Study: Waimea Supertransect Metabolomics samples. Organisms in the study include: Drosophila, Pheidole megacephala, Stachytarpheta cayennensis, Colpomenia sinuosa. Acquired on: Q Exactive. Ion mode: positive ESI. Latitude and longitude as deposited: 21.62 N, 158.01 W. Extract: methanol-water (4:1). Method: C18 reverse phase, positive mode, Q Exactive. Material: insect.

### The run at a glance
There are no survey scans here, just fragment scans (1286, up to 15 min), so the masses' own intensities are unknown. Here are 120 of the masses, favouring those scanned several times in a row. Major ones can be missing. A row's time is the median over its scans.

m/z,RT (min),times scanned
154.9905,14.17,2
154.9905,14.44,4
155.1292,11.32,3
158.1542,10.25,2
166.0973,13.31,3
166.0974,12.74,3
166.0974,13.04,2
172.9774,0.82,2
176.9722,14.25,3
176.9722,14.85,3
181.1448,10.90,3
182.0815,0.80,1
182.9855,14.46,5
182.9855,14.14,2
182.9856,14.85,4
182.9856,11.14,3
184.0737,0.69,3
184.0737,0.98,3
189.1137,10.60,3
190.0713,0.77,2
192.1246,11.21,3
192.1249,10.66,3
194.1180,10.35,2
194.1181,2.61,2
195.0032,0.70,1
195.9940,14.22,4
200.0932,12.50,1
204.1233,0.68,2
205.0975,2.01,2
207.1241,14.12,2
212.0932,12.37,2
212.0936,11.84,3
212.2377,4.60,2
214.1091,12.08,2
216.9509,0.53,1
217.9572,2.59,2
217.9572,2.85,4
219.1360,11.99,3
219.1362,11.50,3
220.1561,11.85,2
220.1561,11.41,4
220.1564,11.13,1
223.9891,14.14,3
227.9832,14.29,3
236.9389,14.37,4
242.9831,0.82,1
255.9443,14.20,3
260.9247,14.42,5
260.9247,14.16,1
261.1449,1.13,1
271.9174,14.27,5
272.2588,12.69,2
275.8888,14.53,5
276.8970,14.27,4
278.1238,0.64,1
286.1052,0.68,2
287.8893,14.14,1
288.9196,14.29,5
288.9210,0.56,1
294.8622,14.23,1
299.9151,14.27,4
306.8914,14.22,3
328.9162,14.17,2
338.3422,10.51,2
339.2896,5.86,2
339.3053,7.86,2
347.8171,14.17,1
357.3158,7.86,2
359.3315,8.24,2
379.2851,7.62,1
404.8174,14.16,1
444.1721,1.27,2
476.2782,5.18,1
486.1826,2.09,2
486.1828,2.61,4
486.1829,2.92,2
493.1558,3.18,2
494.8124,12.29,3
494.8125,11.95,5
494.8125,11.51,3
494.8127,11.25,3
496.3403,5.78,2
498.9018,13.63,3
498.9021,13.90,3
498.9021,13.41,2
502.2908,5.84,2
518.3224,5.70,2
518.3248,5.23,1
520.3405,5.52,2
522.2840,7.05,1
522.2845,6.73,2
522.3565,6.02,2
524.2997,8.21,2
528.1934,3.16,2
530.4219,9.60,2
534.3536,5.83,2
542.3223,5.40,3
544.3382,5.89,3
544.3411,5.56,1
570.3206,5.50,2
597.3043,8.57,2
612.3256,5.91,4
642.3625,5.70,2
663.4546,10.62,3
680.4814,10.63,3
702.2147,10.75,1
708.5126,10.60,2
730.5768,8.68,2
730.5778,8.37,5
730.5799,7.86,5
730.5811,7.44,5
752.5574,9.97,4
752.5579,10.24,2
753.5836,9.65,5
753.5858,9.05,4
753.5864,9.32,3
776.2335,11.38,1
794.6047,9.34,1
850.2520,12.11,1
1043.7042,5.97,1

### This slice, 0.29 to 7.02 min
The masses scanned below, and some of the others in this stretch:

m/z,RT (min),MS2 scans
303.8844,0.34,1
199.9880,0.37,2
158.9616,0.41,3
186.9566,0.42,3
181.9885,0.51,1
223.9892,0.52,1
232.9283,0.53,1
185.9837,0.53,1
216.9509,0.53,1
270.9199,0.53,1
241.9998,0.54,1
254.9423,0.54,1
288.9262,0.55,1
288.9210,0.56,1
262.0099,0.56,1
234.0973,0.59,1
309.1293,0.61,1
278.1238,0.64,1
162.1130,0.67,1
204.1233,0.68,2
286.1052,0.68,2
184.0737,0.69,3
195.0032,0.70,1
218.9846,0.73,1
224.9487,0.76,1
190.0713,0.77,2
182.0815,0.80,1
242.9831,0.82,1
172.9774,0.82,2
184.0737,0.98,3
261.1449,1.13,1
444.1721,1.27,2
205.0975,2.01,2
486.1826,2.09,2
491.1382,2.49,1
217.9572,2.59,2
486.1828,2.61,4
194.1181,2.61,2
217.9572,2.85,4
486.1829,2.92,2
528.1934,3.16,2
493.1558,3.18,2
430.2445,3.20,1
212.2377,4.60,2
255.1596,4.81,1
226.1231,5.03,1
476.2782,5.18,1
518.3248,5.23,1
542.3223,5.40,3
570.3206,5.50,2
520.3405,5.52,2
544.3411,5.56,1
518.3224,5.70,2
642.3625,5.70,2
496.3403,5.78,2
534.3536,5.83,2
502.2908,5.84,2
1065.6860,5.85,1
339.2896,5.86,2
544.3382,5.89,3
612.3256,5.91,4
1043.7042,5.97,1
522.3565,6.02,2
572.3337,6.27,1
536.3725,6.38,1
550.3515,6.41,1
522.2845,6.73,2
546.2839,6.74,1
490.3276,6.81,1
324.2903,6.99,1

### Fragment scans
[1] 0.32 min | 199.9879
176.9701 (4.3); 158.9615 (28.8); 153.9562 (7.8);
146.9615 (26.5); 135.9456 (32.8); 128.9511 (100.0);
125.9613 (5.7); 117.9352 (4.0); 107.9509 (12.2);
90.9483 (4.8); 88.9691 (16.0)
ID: Likely inorganic or metal-containing ion.

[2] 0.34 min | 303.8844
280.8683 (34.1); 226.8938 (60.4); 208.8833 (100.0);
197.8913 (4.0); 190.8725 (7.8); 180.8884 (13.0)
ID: Likely inorganic or metal-containing ion.

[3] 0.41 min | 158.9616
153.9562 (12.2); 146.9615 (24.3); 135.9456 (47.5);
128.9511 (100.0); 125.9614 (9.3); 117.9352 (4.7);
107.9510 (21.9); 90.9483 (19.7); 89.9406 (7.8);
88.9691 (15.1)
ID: Likely salt cluster ion.

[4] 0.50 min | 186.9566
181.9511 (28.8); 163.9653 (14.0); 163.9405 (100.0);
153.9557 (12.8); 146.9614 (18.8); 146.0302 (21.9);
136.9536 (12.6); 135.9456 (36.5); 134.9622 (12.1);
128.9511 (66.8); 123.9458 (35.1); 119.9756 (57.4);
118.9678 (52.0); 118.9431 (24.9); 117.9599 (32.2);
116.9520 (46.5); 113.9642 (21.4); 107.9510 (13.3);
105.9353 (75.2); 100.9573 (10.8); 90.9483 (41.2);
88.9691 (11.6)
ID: Likely inorganic or metal-containing ion.

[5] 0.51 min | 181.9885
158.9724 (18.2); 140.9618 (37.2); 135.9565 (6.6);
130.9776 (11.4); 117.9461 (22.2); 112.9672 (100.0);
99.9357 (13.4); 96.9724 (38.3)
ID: Likely inorganic or metal-containing ion.

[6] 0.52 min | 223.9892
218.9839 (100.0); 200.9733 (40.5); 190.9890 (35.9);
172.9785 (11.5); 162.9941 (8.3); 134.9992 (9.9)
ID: Likely metal adduct ion.

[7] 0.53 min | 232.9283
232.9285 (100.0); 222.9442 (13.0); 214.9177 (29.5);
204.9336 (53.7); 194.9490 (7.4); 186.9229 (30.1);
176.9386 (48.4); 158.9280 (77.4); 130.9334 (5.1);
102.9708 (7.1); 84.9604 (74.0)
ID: Likely inorganic or metal-containing ion.

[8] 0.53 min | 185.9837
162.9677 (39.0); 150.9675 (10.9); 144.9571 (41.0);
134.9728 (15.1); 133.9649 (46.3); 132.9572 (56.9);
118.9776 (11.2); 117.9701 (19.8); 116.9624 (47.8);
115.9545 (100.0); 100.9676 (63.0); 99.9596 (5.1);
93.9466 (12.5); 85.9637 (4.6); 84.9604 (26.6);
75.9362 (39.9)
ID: Likely inorganic or metal-containing ion.

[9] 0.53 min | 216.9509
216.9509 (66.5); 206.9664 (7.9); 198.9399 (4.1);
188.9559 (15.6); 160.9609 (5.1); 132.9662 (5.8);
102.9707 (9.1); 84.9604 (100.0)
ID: Likely inorganic or metal-containing ion.

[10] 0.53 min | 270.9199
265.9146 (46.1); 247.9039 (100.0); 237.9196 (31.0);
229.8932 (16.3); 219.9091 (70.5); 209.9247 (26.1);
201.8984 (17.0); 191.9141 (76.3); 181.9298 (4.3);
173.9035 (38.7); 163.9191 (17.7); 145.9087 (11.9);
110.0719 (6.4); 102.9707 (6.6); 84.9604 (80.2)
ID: Likely inorganic or metal-containing ion.

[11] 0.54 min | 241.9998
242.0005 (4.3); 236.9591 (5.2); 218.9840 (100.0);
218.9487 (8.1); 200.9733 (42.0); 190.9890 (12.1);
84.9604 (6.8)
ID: Likely inorganic or metal-containing ion.

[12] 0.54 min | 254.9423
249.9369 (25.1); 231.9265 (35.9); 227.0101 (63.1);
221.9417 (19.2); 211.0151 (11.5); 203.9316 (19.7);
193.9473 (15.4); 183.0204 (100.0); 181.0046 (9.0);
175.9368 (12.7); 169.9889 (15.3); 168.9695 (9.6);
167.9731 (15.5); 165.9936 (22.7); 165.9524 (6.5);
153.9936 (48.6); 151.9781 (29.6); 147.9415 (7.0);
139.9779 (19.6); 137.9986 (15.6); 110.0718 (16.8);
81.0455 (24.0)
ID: Likely inorganic or metal-containing ion. A better scan would help confirm this.

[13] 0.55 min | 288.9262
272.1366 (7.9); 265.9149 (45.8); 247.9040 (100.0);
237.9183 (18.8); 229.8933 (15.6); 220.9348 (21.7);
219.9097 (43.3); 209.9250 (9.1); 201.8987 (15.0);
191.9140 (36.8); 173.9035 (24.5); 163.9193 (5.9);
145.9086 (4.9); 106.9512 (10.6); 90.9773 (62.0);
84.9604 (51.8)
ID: Likely inorganic or metal-containing ion.

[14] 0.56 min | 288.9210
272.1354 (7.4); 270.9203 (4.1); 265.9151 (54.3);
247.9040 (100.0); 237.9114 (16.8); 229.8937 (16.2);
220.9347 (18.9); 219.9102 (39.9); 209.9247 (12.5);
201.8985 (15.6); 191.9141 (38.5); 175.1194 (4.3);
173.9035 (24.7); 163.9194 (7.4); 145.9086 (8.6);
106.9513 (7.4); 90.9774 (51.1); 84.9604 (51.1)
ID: Likely inorganic or metal-containing ion.

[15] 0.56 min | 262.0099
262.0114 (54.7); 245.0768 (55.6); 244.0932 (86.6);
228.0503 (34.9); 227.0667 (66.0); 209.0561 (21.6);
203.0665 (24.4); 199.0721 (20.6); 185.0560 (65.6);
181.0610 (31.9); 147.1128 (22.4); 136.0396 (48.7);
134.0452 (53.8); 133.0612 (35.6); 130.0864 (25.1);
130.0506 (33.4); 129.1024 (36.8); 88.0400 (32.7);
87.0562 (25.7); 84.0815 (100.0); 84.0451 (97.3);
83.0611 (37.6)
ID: Likely inorganic or metal-containing ion. A better scan would help confirm this.

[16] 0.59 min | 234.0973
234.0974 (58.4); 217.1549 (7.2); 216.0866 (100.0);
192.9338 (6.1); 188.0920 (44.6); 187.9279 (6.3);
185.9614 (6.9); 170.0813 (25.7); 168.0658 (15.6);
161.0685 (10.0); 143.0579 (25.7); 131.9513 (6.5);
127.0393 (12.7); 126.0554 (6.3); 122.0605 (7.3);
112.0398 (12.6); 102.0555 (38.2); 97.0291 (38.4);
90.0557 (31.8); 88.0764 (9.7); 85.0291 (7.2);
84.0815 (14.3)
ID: Ion C9H16NO6+, likely [M+H-H2O]+ of C9H17NO7; structure open. A better scan would help confirm this.
Assigned peaks:
234.0974 C9H16NO6+ (precursor)
188.0920 C8H14NO4+ loss of CH2O2
170.0813 C8H12NO3+ loss of CH2O2 + H2O
168.0658 C8H10NO3+
127.0393 C6H7O3+ loss of C3H9NO3
126.0554 C6H8NO2+ loss of C3H8O4
122.0605 C7H8NO+
112.0398 C5H6NO2+ loss of C4H10O4
102.0555 C4H8NO2+ loss of C5H8O4
97.0291 C5H5O2+ loss of C4H11NO4
90.0557 C3H8NO2+ loss of C6H8O4
88.0764 C4H10NO+ loss of C5H6O5
85.0291 C4H5O2+ loss of C5H11NO4
84.0815 C5H10N+ loss of C4H6O6
Chance of each structure for C9H17NO7 [M+H-H2O]+:
N-(1-Deoxy-1-fructosyl)alanine, CC(NCC1(O)OC(CO)C(O)C1O)C(=O)O (9%)
CC(NC(C=O)C(O)C(O)C(O)CO)C(=O)O (6%)
N-(1-deoxy-fructopyranos-1-yl)-alanine betaine, CC(NCC1(O)OCC(O)C(O)C1O)C(=O)O (5%)
CC(NCC(=O)C(O)C(O)C(O)CO)C(=O)O (4%)
none of these (76%)

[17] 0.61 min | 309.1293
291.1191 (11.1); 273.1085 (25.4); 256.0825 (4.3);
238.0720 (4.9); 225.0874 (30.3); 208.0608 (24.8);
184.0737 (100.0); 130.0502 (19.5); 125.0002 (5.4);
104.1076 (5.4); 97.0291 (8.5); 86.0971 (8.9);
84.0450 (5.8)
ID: Precursor loses H2O to 291.1191, 2 H2O to 273.1085. By mass alone: 130.0502 C5H8NO3+, 104.1076 C5H14NO+, 97.0291 C5H5O2+, 86.0971 C5H12N+, 84.0450 C4H6NO+.

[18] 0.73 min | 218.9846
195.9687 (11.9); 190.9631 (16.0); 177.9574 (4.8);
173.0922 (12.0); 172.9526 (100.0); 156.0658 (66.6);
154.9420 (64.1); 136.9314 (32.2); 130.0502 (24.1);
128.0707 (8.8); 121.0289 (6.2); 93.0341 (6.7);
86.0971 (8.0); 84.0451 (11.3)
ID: Likely inorganic or metal-containing ion. A better scan would help confirm this.

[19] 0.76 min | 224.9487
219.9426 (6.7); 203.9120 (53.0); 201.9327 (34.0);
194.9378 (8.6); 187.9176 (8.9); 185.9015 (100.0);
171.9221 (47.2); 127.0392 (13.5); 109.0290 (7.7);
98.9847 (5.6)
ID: Likely inorganic or metal-containing ion.

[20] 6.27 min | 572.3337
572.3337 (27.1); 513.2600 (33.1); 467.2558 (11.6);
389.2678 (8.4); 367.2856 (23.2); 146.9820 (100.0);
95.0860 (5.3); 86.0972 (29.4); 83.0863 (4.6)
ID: Lipid PC 19:1 (C27H52NO8P, [M+Na]+); chains and positions are not fixed.
Assigned peaks:
572.3337 C27H52NNaO8P+ (precursor)
513.2600 C24H43NaO8P+ loss of C3H9N
467.2558 C23H41NaO6P+ loss of C4H11NO2
389.2678 C22H38NaO4+ loss of C5H14NO4P
367.2856 C22H39O4+
146.9820 C2H5NaO4P+
95.0860 C7H11+
86.0972 C5H12N+
83.0863 C6H11+

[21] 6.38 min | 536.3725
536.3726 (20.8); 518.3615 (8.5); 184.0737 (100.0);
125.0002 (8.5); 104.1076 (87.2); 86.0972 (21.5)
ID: [M+H]+ of LPC 19:1, C27H54NO7P (rule-based lipid annotation).
Assigned peaks:
536.3726 C27H55NO7P+ (precursor)
518.3615 C27H53NO6P+ loss of H2O
184.0737 C5H15NO4P+
125.0002 C2H6O4P+
104.1076 C5H14NO+
86.0972 C5H12N+

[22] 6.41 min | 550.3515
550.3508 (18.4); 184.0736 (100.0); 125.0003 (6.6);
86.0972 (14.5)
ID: Ion formula C27H53NO8P+; adduct and structure open. Likely class: Glycerophospholipids.
Assigned peaks:
550.3508 C27H53NO8P+ (precursor)
184.0736 C5H15NO4P+
125.0003 C2H6O4P+
86.0972 C5H12N+

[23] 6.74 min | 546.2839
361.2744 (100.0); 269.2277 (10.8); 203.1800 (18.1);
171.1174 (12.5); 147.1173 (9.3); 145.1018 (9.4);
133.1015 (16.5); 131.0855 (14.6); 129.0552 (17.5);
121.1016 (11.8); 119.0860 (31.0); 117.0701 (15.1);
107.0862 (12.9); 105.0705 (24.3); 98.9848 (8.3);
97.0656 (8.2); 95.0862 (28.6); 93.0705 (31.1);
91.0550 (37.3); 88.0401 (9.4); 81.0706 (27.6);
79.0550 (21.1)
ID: Ion formula C26H45NO9P+; adduct and structure open.
Assigned peaks:
361.2744 C23H37O3+ loss of C3H8NO6P
269.2277 C20H29+
203.1800 C15H23+
171.1174 C13H15+
147.1173 C11H15+
145.1018 C11H13+
133.1015 C10H13+
131.0855 C10H11+
129.0552 C6H9O3+
121.1016 C9H13+
119.0860 C9H11+
117.0701 C9H9+
107.0862 C8H11+
105.0705 C8H9+
98.9848 H4O4P+
97.0656 C6H9O+
95.0862 C7H11+
93.0705 C7H9+
91.0550 C7H7+
88.0401 C3H6NO2+
81.0706 C6H9+
79.0550 C6H7+

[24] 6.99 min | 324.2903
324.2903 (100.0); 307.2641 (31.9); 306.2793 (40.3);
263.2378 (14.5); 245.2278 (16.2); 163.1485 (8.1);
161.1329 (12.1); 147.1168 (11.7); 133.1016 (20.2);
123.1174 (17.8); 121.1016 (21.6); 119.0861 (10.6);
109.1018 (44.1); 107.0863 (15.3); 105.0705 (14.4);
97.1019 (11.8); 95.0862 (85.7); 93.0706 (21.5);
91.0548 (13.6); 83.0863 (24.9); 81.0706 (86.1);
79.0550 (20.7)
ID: Ion formula C20H38NO2+; adduct and structure open.
Assigned peaks:
324.2903 C20H38NO2+ (precursor)
307.2641 C20H35O2+ loss of NH3
263.2378 C18H31O+ loss of C2H7NO
245.2278 C18H29+
163.1485 C12H19+ loss of C8H19NO2
161.1329 C12H17+
147.1168 C11H15+
133.1016 C10H13+
123.1174 C9H15+
121.1016 C9H13+
119.0861 C9H11+
109.1018 C8H13+
107.0863 C8H11+
105.0705 C8H9+
97.1019 C7H13+
95.0862 C7H11+
93.0706 C7H9+
91.0548 C7H7+
83.0863 C6H11+
81.0706 C6H9+
79.0550 C6H7+

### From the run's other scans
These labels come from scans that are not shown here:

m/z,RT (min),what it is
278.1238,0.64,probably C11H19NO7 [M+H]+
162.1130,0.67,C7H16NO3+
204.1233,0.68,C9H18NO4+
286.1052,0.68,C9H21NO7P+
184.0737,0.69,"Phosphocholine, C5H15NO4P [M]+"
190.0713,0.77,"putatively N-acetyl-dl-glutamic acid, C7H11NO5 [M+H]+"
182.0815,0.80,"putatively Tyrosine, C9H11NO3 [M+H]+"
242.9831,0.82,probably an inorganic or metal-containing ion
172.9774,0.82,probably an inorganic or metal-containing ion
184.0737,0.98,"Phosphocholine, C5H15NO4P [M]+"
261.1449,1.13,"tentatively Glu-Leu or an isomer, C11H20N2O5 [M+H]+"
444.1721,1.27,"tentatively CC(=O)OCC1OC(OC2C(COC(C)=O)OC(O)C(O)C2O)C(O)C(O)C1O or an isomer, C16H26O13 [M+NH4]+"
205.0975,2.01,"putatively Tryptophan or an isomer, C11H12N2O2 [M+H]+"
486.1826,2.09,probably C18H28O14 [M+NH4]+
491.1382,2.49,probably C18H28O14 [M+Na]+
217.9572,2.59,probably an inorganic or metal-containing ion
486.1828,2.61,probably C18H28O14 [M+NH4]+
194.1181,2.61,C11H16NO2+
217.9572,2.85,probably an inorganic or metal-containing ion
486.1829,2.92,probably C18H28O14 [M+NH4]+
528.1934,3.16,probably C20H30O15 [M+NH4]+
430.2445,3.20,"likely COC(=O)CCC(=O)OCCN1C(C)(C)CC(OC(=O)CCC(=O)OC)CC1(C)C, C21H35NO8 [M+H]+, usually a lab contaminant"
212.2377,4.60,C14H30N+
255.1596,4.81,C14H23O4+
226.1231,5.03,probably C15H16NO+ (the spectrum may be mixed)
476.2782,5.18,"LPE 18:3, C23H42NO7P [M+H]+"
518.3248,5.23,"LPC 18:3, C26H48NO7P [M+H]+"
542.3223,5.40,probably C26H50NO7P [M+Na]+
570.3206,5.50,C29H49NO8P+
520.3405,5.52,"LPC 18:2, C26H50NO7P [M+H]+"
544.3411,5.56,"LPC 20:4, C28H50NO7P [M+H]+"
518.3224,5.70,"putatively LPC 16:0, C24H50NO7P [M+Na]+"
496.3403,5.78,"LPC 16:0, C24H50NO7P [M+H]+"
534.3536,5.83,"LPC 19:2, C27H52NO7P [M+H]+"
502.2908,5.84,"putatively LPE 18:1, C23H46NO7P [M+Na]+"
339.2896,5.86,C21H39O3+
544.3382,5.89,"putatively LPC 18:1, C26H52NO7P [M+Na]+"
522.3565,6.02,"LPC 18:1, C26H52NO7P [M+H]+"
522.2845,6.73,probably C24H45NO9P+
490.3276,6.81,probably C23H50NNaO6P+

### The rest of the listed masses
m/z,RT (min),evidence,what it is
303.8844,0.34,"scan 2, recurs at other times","probably an inorganic or metal-containing ion (perhaps background, or a peak's tail)"
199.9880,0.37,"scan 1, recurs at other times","probably an inorganic or metal-containing ion (perhaps background, or a peak's tail)"
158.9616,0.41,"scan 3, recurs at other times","probably a salt cluster ion (perhaps background, or a peak's tail)"
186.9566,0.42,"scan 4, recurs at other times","probably an inorganic or metal-containing ion (perhaps background, or a peak's tail)"
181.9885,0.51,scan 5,probably an inorganic or metal-containing ion
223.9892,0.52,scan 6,probably a metal adduct ion
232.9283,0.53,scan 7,probably an inorganic or metal-containing ion
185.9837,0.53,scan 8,probably an inorganic or metal-containing ion
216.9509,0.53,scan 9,probably an inorganic or metal-containing ion
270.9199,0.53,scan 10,probably an inorganic or metal-containing ion
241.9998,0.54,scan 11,probably an inorganic or metal-containing ion
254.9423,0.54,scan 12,probably an inorganic or metal-containing ion
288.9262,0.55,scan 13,probably an inorganic or metal-containing ion
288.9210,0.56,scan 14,probably an inorganic or metal-containing ion
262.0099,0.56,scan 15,probably an inorganic or metal-containing ion
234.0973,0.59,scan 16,probably C9H17NO7 [M+H-H2O]+
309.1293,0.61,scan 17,unassigned
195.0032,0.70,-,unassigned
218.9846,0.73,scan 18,probably an inorganic or metal-containing ion
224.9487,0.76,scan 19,probably an inorganic or metal-containing ion
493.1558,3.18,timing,probably [M+H-H2O]+ of the molecule that gives 528.1934 (C20H30O15)
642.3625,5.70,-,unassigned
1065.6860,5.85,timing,probably [2M+Na]+ of the molecule that gives 544.3382 (putatively LPC 18:1)
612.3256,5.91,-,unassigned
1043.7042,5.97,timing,probably [2M+H]+ of the molecule that gives 522.3565 (LPC 18:1)
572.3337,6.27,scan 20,"PC 19:1, C27H52NO8P [M+Na]+"
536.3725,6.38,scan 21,"LPC 19:1, C27H54NO7P [M+H]+"
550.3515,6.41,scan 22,C27H53NO8P+
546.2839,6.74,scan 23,C26H45NO9P+
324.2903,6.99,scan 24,C20H38NO2+

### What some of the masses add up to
- At 3.16 min, 2 masses probably come from one molecule, C20H30O15: 528.1934 [M+NH4]+ and 493.1558 [M+H-H2O]+.
- At 5.89 min, 2 masses probably come from one molecule, putatively LPC 18:1 (C26H52NO7P): 544.3382 [M+Na]+ and 1065.6860 [2M+Na]+.
- At 6.02 min, 2 masses probably come from one molecule, LPC 18:1 (C26H52NO7P): 522.3565 [M+H]+ and 1043.7042 [2M+H]+.